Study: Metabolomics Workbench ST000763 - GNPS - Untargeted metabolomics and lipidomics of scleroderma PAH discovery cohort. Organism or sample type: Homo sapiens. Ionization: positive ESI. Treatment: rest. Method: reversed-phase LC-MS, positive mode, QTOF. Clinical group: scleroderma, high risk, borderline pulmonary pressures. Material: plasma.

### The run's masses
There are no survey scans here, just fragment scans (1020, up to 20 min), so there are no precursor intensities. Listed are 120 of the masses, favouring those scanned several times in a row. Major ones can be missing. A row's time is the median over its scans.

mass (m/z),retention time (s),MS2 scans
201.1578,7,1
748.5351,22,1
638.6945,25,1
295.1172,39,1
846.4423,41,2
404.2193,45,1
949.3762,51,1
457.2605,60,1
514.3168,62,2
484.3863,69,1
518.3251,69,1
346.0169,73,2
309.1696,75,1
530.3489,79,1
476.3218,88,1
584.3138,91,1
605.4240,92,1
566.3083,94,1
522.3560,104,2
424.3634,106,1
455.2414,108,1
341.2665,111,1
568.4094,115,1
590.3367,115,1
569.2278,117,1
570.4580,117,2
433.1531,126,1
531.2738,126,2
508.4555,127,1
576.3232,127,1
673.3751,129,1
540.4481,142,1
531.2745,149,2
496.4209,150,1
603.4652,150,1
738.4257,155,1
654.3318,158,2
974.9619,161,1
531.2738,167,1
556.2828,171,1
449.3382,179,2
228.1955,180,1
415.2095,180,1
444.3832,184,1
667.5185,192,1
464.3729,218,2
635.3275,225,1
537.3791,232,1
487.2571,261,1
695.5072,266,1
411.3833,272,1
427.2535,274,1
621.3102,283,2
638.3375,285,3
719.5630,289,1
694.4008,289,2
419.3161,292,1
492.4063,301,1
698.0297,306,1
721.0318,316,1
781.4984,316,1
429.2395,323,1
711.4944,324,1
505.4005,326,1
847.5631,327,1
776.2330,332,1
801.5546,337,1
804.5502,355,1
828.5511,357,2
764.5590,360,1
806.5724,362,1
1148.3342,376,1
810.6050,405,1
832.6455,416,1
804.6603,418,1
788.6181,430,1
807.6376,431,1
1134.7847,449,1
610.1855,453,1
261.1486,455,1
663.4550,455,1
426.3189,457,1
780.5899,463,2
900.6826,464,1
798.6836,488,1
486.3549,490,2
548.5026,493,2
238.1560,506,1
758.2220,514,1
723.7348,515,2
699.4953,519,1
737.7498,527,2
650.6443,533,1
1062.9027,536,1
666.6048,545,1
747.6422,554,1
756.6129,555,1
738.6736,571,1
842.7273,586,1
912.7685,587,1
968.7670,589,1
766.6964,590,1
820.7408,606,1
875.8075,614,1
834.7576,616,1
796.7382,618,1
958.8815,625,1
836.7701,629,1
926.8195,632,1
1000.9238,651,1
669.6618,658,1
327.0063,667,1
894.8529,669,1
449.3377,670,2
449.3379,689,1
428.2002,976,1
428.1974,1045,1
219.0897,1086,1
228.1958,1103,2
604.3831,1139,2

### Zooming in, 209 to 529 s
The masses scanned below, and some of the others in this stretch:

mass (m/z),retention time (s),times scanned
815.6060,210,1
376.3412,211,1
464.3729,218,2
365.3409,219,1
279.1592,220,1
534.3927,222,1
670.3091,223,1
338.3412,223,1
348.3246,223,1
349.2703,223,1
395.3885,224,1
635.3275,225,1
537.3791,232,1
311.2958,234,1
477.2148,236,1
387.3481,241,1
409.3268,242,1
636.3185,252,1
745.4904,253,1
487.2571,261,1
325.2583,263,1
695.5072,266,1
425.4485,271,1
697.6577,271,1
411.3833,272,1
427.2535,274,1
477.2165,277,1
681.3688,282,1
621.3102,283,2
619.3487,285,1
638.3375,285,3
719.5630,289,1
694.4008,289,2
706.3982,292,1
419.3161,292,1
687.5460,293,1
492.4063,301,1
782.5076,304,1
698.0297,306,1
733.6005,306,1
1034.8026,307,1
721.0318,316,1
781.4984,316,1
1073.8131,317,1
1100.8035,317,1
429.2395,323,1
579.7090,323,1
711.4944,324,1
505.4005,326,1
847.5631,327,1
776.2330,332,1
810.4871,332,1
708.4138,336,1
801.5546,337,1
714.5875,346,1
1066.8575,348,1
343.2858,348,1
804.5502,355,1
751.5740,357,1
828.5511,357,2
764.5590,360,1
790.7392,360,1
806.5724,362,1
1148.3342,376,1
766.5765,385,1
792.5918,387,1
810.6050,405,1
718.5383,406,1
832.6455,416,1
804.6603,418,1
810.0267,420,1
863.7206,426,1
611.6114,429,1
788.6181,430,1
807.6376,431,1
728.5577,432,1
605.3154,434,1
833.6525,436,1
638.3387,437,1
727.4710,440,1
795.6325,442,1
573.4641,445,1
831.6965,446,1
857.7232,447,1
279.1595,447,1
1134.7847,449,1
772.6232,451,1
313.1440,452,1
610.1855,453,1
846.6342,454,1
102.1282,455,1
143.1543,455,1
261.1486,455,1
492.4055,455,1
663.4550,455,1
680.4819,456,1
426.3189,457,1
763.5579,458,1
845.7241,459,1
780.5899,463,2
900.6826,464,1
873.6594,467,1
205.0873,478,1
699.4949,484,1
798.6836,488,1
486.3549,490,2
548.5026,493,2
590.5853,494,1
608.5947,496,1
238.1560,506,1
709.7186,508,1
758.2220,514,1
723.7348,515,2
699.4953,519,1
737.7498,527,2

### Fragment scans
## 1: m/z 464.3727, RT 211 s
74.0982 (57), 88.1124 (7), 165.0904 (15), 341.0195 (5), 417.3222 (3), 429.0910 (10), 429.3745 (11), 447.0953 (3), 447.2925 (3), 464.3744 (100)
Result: Ion formula probably C28H50NO4+. This scan alone may not settle the call.

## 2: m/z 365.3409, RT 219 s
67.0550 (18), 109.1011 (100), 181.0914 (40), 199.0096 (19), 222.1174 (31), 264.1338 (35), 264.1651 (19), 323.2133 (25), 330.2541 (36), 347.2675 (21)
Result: Ion formula probably C24H45O2+.

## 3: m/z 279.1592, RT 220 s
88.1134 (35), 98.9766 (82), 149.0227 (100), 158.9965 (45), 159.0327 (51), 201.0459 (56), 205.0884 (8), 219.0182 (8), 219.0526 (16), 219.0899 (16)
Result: Probably not a sample metabolite as such: calcium adduct ion, CaC10H27N2O4+. Confidence 0.73.

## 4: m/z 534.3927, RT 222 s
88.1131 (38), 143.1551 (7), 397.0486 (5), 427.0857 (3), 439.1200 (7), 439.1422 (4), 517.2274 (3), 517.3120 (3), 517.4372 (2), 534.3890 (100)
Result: Low-mass fragments fit 143.1551 C8H19N2+, 88.1131 C5H14N+. No formula scored well. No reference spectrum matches.

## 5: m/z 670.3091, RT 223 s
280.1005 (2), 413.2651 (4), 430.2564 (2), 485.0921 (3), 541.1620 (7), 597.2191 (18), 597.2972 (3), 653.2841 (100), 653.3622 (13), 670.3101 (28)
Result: Precursor loses NH3 to 653.2841. Formula candidates: C36H45N3NaO8+, score 0.25; C36H43F3N3O6+, score 0.11. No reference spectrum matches.

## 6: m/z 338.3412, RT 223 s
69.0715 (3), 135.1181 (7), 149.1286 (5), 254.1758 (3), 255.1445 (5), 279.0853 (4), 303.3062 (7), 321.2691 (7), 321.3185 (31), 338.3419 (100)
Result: Composition C22H44NO+; not identified further. This scan alone may not settle the call.

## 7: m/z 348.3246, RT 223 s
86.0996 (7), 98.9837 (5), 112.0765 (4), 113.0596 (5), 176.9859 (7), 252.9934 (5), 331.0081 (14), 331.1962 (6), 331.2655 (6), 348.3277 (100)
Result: Low-mass fragments fit 112.0765 C6H10NO+. No formula scored well. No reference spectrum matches.

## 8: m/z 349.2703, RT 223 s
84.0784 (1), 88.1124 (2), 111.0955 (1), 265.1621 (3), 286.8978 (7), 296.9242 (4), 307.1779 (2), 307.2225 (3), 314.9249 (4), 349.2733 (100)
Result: Precursor loses C3H6 to 307.2225. Low-mass fragments fit 88.1124 C5H14N+. No formula scored well. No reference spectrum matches.

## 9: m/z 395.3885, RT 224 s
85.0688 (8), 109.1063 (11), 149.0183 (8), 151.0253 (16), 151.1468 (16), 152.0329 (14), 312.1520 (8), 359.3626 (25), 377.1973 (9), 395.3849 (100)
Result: No formula scored well. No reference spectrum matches.

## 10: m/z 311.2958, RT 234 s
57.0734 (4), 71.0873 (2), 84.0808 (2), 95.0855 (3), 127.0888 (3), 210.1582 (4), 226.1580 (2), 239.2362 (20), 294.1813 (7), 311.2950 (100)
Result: Low-mass fragments fit 95.0855 C7H11+, 84.0808 C5H10N+. No formula scored well. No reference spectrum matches.

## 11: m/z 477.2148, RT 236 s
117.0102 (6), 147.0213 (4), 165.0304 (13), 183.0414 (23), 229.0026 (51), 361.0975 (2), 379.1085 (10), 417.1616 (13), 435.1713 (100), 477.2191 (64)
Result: Ion formula probably C22H39O7P2+. Confidence 0.74. Likely class: Benzene and substituted derivatives.
Peak assignments: 147.0213 C5H8O3P+; 165.0304 C5H10O4P+; 229.0026 C5H11O6P2+; 379.1085 C15H25O7P2+ loss of C7H14; 417.1616 C19H31O6P2+ loss of C3H8O; 435.1713 C19H33O7P2+ loss of C3H6; 477.2191 C22H39O7P2+ precursor

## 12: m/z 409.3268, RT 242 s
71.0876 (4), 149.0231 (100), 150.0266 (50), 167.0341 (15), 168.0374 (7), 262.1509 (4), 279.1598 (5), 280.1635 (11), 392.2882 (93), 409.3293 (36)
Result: Ion formula probably C23H46NaO4+. Another ion of the same compound would help confirm this.

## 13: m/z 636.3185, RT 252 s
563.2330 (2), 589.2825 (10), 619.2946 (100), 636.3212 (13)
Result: Precursor loses NH3 to 619.2946. No formula scored well. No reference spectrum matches.

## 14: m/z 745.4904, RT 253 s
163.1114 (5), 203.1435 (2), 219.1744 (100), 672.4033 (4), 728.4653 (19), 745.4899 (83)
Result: Tentatively CC(C)(C)c1cc(Cn2c(=O)n(Cc3cc(C(C)(C)C)c(O)c(C(C)(C)C)c3)c(=O)n(Cc3cc(C(C)(C)C)c(O)c(C(C)(C)C)c3)c2=O)ccc1O (C44H61N3O6, [M+NH4]+). Confidence 0.67. Likely class: Benzene and substituted derivatives.
Chance of each structure for C44H61N3O6 [M+NH4]+: CC(C)(C)c1cc(Cn2c(=O)n(Cc3cc(C(C)(C)C)c(O)c(C(C)(C)C)c3)c(=O)n(Cc3cc(C(C)(C)C)c(O)c(C(C)(C)C)c3)c2=O)ccc1O, p=0.67; other, p=0.33
Peak assignments: 163.1114 C11H15O+; 219.1744 C15H23O+; 728.4653 C44H62N3O6+ loss of NH3; 745.4899 C44H65N4O6+ precursor

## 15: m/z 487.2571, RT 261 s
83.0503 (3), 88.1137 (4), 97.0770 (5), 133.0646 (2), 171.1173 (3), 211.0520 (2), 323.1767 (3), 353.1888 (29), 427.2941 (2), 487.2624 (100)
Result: Low-mass fragments fit 171.1173 C13H15+, 97.0770 C5H9N2+, 83.0503 C5H7O+. No formula scored well. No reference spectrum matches.

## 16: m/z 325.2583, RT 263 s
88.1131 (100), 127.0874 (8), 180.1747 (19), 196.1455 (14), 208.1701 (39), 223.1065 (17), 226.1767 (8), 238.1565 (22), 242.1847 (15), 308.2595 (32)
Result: Low-mass fragments fit 88.1131 C5H14N+. No formula scored well. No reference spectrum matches.

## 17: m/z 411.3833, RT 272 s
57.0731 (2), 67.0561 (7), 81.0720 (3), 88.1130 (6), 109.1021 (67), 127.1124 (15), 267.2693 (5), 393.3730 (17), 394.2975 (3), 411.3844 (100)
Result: Ion formula probably C26H51O3+. This scan alone may not settle the call. Confidence 0.78.
Chance of each structure for C26H50O3 [M+H]+: 4-(oxolan-2-yl)butan-2-yl octadecanoate, CCCCCCCCCCCCCCCCCC(=O)OC(C)CCC1CCCO1, p=0.09; octyl (Z,12R)-12-hydroxyoctadec-9-enoate, CCCCCCCCOC(=O)CCCCCCCC=CCC(O)CCCCCC, p=0.06; other, p=0.85
Peak assignments: 109.1021 C8H13+; 127.1124 C8H15O+; 267.2693 C18H35O+; 393.3730 C26H49O2+ loss of H2O; 411.3844 C26H51O3+ precursor

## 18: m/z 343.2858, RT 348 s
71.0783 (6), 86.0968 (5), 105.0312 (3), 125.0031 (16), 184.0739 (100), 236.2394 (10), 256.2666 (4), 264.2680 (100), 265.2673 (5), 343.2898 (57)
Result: Low-mass fragments fit 86.0968 C5H12N+. Formula candidates: C21H35N4+, score 0.23. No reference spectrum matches.

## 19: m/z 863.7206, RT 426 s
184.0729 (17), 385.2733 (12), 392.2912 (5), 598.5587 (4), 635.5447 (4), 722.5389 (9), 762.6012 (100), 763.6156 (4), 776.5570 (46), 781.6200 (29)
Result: Ion formula probably C48H100N2O8P+. Confidence 0.85.
Peak assignments: 184.0729 C5H15NO4P+; 392.2912 C20H43NO4P+; 762.6012 C42H85NO8P+

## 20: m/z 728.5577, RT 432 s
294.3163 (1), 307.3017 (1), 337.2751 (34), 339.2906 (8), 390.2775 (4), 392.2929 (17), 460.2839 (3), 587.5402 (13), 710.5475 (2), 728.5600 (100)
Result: Tentatively the lipid PE O-36:3 (C41H78NO7P, [M+H]+). Confidence 0.52.
Peak assignments: 337.2751 C21H37O3+; 339.2906 C21H39O3+; 460.2839 C23H43NO6P+; 587.5402 C39H71O3+; 710.5475 C41H77NO6P+ loss of H2O; 728.5600 C41H79NO7P+ precursor

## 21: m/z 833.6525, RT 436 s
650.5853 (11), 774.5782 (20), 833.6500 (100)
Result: Lipid SM 42:3;O2 (C47H91N2O6P, [M+Na]+); chains and positions are not fixed. Confidence 1.00.
Peak assignments: 774.5782 C44H82NNaO6P+ loss of C3H9N; 833.6500 C47H91N2NaO6P+ precursor

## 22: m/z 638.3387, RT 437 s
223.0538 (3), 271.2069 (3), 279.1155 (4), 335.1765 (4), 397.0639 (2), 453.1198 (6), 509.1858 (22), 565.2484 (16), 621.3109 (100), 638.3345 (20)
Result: Ion formula probably C33H54NO7P2+. Confidence 0.59.
Chance of each structure for C33H50O7P2 [M+NH4]+: CC(C)(C)c1ccc(OP2OCC3(CO2)COP(=O)(Oc2ccc(C(C)(C)C)cc2C(C)(C)C)OC3)c(C(C)(C)C)c1, p=0.39; other, p=0.61
Peak assignments: 509.1858 C25H35O7P2+; 565.2484 C29H43O7P2+ loss of C4H11N; 621.3109 C33H51O7P2+ loss of NH3; 638.3345 C33H54NO7P2+ precursor

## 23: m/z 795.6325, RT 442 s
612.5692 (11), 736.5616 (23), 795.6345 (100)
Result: Likely formula C44H89N2O6P ([M+Na]+, ion C44H89N2NaO6P+). Confidence 0.95. Likely class: Sphingolipids.
Peak assignments: 736.5616 C41H80NNaO6P+ loss of C3H9N; 795.6345 C44H89N2NaO6P+ precursor

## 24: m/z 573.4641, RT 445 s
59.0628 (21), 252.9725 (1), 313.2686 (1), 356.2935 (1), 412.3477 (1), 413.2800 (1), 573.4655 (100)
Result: Ion formula probably C35H66KO3+. Another ion of the same compound would help confirm this.

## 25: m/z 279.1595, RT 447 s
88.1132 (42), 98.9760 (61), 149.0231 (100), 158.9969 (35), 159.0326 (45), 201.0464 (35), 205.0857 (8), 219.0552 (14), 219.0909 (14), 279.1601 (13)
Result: Probably not a sample metabolite as such: calcium adduct ion, CaC10H27N2O4+. Confidence 0.73.

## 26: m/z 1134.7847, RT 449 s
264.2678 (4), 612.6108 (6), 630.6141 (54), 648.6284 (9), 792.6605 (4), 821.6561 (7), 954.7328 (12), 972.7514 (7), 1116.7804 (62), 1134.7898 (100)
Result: Likely formula C60H111NO18 ([M+H]+, ion C60H112NO18+). Confidence 0.96. Likely class: Sphingolipids.
Chance of each structure for C60H111NO18 [M+H]+: CCCCCCCCCC=CCCC=CC(O)C(COC1OC(CO)C(OC2OC(CO)C(OC3OC(CO)C(O)C(O)C3O)C(O)C2O)C(O)C1O)NC(=O)CCCCCCCCCCCCCCCCCCCCCCC, p=0.13; CCCCCCCCCCCCCCCCCCCCCCCCCCCCCC=CCCC=CC(O)C(COC1OC(CO)C(OC2OC(CO)C(OC3OC(CO)C(O)C(O)C3O)C(O)C2O)C(O)C1O)NC(=O)CCC, p=0.09; CCCC=CCCC=CC(O)C(COC1OC(CO)C(OC2OC(CO)C(OC3OC(CO)C(O)C(O)C3O)C(O)C2O)C(O)C1O)NC(=O)CCCCCCCCCCCCCCCCCCCCCCCCCCCCC, p=0.05; iGb3Cer d18:1/24:1, CCCCCCCCC=CCCCCCCCCCCCCCC(=O)NC(COC1OC(CO)C(OC2OC(CO)C(O)C(OC3OC(CO)C(O)C(O)C3O)C2O)C(O)C1O)C(O)C=CCCCCCCCCCCCCC, p=0.04; CCCCCCCCCCCCCCCCCCCCCCCCCCCCC=CCCC=CC(O)C(COC1OC(CO)C(OC2OC(CO)C(OC3OC(CO)C(O)C(O)C3O)C(O)C2O)C(O)C1O)NC(=O)CCCC, p=0.04; other, p=0.65
Peak assignments: 264.2678 C18H34N+; 648.6284 C42H82NO3+; 792.6605 C44H90NO10+; 821.6561 C49H89O9+; 954.7328 C55H102O12+•; 1116.7804 C60H110NO17+ loss of H2O; 1134.7898 C60H112NO18+ precursor

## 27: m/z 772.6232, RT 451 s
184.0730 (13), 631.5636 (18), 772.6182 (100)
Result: Likely formula C44H86NO7P ([M+H]+, ion C44H87NO7P+). Confidence 0.96. Likely class: Glycerophospholipids.
Peak assignments: 184.0730 C5H15NO4P+; 631.5636 C41H75O4+; 772.6182 C44H87NO7P+ precursor

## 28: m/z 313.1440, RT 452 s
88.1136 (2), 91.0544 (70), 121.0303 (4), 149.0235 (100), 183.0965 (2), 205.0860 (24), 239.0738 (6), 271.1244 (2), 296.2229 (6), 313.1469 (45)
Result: [M+H]+ of C19H20O4; probably Benzyl butyl phthalate, CCCCOC(=O)c1ccccc1C(=O)OCc1ccccc1 or a near isomer. Confidence 0.81. Likely class: Benzene and substituted derivatives.
Chance of each structure for C19H20O4 [M+H]+: Benzyl butyl phthalate, CCCCOC(=O)c1ccccc1C(=O)OCc1ccccc1, p=0.45; other, p=0.55
Peak assignments: 91.0544 C7H7+; 149.0235 C8H5O3+; 205.0860 C12H13O3+; 313.1469 C19H21O4+ precursor

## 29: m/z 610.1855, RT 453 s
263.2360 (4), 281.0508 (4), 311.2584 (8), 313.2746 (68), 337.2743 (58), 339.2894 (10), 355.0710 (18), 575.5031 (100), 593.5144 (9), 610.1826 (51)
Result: Likely siloxane background ion. Confidence 0.95.

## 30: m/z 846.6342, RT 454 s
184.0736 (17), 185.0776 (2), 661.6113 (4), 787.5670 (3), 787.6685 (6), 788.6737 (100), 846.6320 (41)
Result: Ion formula probably C48H90NNaO7P+. This scan alone may not settle the call. Some main peaks are unassigned, so the spectrum may be mixed.

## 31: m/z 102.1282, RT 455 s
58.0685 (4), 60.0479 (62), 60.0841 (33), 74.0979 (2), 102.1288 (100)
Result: Ion formula probably C6H16N+.

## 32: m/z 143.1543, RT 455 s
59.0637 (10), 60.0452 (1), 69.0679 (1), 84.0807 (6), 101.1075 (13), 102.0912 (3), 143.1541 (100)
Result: Likely formula C8H18N2 ([M+H]+, ion C8H19N2+). Confidence 0.87. Likely class: Organonitrogen compounds.
Chance of each structure for C8H18N2 [M+H]+: N,N'-di(propan-2-yl)ethene-1,2-diamine, CC(C)NC=CNC(C)C, p=0.06; N,N'-di(propan-2-yl)ethanimidamide, CC(=NC(C)C)NC(C)C, p=0.06; other, p=0.88
Peak assignments: 84.0807 C5H10N+ loss of C3H9N; 101.1075 C5H13N2+ loss of C3H6; 143.1541 C8H19N2+ precursor

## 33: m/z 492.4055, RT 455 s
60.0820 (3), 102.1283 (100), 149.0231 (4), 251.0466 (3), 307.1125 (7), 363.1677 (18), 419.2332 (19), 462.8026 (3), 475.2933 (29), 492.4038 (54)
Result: Low-mass fragments fit 102.1283 C6H16N+. Formula candidates: C30H54NO4+, score 0.12. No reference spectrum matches.

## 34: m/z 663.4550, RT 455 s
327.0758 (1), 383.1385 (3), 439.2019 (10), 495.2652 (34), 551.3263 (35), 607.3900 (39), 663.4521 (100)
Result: Tris(2,4-di-tert-butylphenyl)phosphate, C42H63O4P, [M+H]+, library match (level 2). SMILES CC(C)(C)c1ccc(OP(=O)(Oc2ccc(C(C)(C)C)cc2C(C)(C)C)Oc2ccc(C(C)(C)C)cc2C(C)(C)C)c(C(C)(C)C)c1. Belongs to Organic phosphoric acids and derivatives.
Peak assignments: 439.2019 C26H32O4P+; 495.2652 C30H40O4P+; 551.3263 C34H48O4P+; 607.3900 C38H56O4P+ loss of C4H8; 663.4521 C42H64O4P+ precursor

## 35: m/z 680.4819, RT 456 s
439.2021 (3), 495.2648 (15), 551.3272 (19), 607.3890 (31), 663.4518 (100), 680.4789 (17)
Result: Elutes with scan 34, and the two masses fit one molecule, C42H63O4P, as [M+H]+ there and [M+NH4]+ here. Tentatively Tris(2,4-di-tert-butylphenyl)phosphate, CC(C)(C)c1ccc(OP(=O)(Oc2ccc(C(C)(C)C)cc2C(C)(C)C)Oc2ccc(C(C)(C)C)cc2C(C)(C)C)c(C(C)(C)C)c1 (C42H63O4P, [M+NH4]+). Confidence 0.53. Likely class: Organic phosphoric acids and derivatives.
Chance of each structure for C42H63O4P [M+NH4]+: Tris(2,4-di-tert-butylphenyl)phosphate, CC(C)(C)c1ccc(OP(=O)(Oc2ccc(C(C)(C)C)cc2C(C)(C)C)Oc2ccc(C(C)(C)C)cc2C(C)(C)C)c(C(C)(C)C)c1, p=0.53; other, p=0.47
Peak assignments: 495.2648 C30H40O4P+; 551.3272 C34H48O4P+; 607.3890 C38H56O4P+ loss of C4H11N; 663.4518 C42H64O4P+ loss of NH3; 680.4789 C42H67NO4P+ precursor

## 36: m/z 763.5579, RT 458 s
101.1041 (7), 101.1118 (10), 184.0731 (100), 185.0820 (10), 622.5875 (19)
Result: Likely the lipid PC 32:2;O (C40H76NO9P, [M+NH4]+). Confidence 0.78.
Peak assignments: 184.0731 C5H15NO4P+; 185.0820 C9H13O4+

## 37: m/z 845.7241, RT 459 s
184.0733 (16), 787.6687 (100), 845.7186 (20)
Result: Ion formula probably C48H97N2O9+. Another ion of the same compound would help confirm this. Confidence 0.61.
Peak assignments: 787.6687 C46H91O9+ loss of C2H6N2; 845.7186 C48H97N2O9+ precursor

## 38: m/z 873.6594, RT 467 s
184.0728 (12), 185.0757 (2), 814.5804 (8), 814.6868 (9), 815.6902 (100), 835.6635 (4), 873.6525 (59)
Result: Ion formula probably C50H92NNaO7P+. The selected precursor is its M+1 isotope peak.

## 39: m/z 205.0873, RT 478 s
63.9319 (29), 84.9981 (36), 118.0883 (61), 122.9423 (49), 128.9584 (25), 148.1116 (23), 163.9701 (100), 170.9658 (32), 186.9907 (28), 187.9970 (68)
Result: No formula scored well. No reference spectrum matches.

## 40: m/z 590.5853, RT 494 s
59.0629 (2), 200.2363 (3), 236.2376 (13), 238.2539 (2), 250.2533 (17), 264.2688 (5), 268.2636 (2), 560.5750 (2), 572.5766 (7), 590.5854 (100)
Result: Composition C39H76NO2+; not identified further. Confidence 0.99. Likely class: Sphingolipids.
Peak assignments: 200.2363 C13H30N+; 236.2376 C16H30N+; 238.2539 C16H32N+; 250.2533 C17H32N+; 264.2688 C18H34N+; 268.2636 C17H34NO+; 560.5750 C38H74NO+ loss of CH2O; 572.5766 C39H74NO+ loss of H2O; 590.5854 C39H76NO2+ precursor

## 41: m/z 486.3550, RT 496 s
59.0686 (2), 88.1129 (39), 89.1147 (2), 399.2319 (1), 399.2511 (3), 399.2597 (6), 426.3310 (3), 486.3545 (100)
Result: Ion formula probably C28H49NNaO4+. Another ion of the same compound would help confirm this. Confidence 0.63.
Peak assignments: 88.1129 C5H14N+; 399.2511 C23H36NaO4+ loss of C5H13N; 486.3545 C28H49NNaO4+ precursor

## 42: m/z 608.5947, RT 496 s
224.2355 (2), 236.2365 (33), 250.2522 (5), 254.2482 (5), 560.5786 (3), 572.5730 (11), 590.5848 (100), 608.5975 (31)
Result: Tentatively the lipid Cer 39:1;O2 (C39H77NO3, [M+H]+). Confidence 0.62.
Peak assignments: 236.2365 C16H30N+; 250.2522 C17H32N+; 254.2482 C16H32NO+; 590.5848 C39H76NO2+ loss of H2O; 608.5975 C39H78NO3+ precursor

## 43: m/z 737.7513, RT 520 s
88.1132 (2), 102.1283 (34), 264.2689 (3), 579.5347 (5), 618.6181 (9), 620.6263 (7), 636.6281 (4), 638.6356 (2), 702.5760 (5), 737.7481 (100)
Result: Low-mass fragments fit 102.1283 C6H16N+. Formula candidates: C47H97N2O3+, score 0.47. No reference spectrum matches.

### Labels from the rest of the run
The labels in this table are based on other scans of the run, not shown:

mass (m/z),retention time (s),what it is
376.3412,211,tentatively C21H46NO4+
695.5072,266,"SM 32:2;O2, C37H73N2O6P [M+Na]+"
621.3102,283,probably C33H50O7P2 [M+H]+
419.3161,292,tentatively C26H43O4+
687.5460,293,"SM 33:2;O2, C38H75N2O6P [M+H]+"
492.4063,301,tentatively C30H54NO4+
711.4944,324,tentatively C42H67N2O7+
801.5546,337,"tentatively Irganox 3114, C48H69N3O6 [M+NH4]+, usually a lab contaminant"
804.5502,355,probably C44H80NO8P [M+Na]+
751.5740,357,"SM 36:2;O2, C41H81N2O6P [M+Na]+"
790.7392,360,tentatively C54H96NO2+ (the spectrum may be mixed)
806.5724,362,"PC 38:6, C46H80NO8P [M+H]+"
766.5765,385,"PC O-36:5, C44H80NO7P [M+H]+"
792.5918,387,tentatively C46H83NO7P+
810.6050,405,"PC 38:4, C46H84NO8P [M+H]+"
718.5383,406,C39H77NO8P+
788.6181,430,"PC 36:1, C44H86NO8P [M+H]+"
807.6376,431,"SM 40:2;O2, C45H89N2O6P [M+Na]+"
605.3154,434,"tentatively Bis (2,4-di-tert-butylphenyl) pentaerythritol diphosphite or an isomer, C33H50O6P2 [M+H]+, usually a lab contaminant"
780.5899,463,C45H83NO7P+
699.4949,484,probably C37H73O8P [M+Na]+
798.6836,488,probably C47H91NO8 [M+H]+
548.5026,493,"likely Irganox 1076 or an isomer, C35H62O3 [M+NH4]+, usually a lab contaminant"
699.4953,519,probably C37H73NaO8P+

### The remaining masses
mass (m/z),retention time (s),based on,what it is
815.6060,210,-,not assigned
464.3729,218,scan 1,tentatively C28H50NO4+
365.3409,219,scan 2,tentatively C24H45O2+
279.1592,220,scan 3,probably a calcium adduct ion
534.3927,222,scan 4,not assigned
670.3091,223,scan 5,not assigned
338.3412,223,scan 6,probably C22H44NO+
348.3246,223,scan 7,not assigned
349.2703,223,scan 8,not assigned
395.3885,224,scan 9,not assigned
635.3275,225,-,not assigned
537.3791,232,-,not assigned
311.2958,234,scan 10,not assigned
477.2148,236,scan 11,tentatively C22H39O7P2+
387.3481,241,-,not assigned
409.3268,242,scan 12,tentatively C23H46NaO4+
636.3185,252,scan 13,not assigned
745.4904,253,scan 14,"tentatively CC(C)(C)c1cc(Cn2c(=O)n(Cc3cc(C(C)(C)C)c(O)c(C(C)(C)C)c3)c(=O)n(Cc3cc(C(C)(C)C)c(O)c(C(C)(C)C)c3)c2=O)ccc1O, C44H61N3O6 [M+NH4]+, usually a lab contaminant"
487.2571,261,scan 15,not assigned
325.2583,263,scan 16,not assigned
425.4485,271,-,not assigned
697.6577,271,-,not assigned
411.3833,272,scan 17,tentatively C26H51O3+
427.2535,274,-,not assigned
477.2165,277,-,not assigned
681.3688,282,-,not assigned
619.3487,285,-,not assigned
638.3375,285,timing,probably [M+NH4]+ of the molecule that gives 621.3102 (C33H50O7P2)
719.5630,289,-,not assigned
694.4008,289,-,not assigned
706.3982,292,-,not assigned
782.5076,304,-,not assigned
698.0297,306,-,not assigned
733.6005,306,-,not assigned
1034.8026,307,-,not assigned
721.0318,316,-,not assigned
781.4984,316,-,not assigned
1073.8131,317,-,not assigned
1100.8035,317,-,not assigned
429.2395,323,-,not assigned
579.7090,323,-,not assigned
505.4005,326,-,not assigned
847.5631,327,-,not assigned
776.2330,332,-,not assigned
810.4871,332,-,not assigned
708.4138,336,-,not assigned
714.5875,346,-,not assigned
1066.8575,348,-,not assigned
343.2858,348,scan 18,not assigned
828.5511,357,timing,probably [M+Na]+ of the molecule that gives 806.5724 (PC 38:6)
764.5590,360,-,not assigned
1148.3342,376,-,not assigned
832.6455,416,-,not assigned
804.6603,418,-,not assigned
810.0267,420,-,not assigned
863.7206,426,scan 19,tentatively C48H100N2O8P+
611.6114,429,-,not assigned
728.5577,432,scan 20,"tentatively PE O-36:3, C41H78NO7P [M+H]+"
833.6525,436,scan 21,"SM 42:3;O2, C47H91N2O6P [M+Na]+"
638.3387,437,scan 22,tentatively C33H54NO7P2+
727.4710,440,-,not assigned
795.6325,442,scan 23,probably C44H89N2O6P [M+Na]+
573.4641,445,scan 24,tentatively C35H66KO3+
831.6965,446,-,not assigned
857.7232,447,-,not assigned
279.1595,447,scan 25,probably a calcium adduct ion
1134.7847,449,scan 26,probably C60H111NO18 [M+H]+
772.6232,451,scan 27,probably C44H86NO7P [M+H]+
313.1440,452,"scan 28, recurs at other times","likely Benzyl butyl phthalate or an isomer, C19H20O4 [M+H]+, usually a lab contaminant (perhaps background, or a peak's tail)"
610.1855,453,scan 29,probably a siloxane background ion
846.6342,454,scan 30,tentatively C48H90NNaO7P+ (the spectrum may be mixed)
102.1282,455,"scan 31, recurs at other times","tentatively C6H16N+ (perhaps background, or a peak's tail)"
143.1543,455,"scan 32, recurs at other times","probably C8H18N2 [M+H]+ (perhaps background, or a peak's tail)"
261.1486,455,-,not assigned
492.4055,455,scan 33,not assigned
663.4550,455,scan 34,"putatively Tris(2,4-di-tert-butylphenyl)phosphate, C42H63O4P [M+H]+, usually a lab contaminant"
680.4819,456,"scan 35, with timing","probably [M+NH4]+ of the molecule that gives 663.4550 (putatively Tris(2,4-di-tert-butylphenyl)phosphate), usually a lab contaminant"
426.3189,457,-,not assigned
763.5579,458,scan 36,"likely PC 32:2;O, C40H76NO9P [M+NH4]+"
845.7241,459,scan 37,tentatively C48H97N2O9+
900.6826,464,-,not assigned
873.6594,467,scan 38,perhaps an isotope peak of C50H92NNaO7P+
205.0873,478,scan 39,not assigned
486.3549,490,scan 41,tentatively C28H49NNaO4+
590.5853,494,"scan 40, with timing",probably [M+H-H2O]+ of the molecule that gives 608.5947 (tentatively Cer 39:1;O2)
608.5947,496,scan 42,"tentatively Cer 39:1;O2, C39H77NO3 [M+H]+"
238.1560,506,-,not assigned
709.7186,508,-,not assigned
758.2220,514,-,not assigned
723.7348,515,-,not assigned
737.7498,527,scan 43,not assigned

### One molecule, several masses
- At 283 s, 2 masses probably come from one molecule, C33H50O7P2: 621.3102 [M+H]+ and 638.3375 [M+NH4]+.
- At 362 s, 2 masses probably come from one molecule, PC 38:6 (C46H80NO8P): 806.5724 [M+H]+ and 828.5511 [M+Na]+.
- At 455 s, 2 masses probably come from one molecule, putatively Tris(2,4-di-tert-butylphenyl)phosphate (C42H63O4P), usually a lab contaminant: 663.4550 [M+H]+ and 680.4819 [M+NH4]+.
- At 496 s, 2 masses probably come from one molecule, tentatively Cer 39:1;O2 (C39H77NO3): 608.5947 [M+H]+ and 590.5853 [M+H-H2O]+.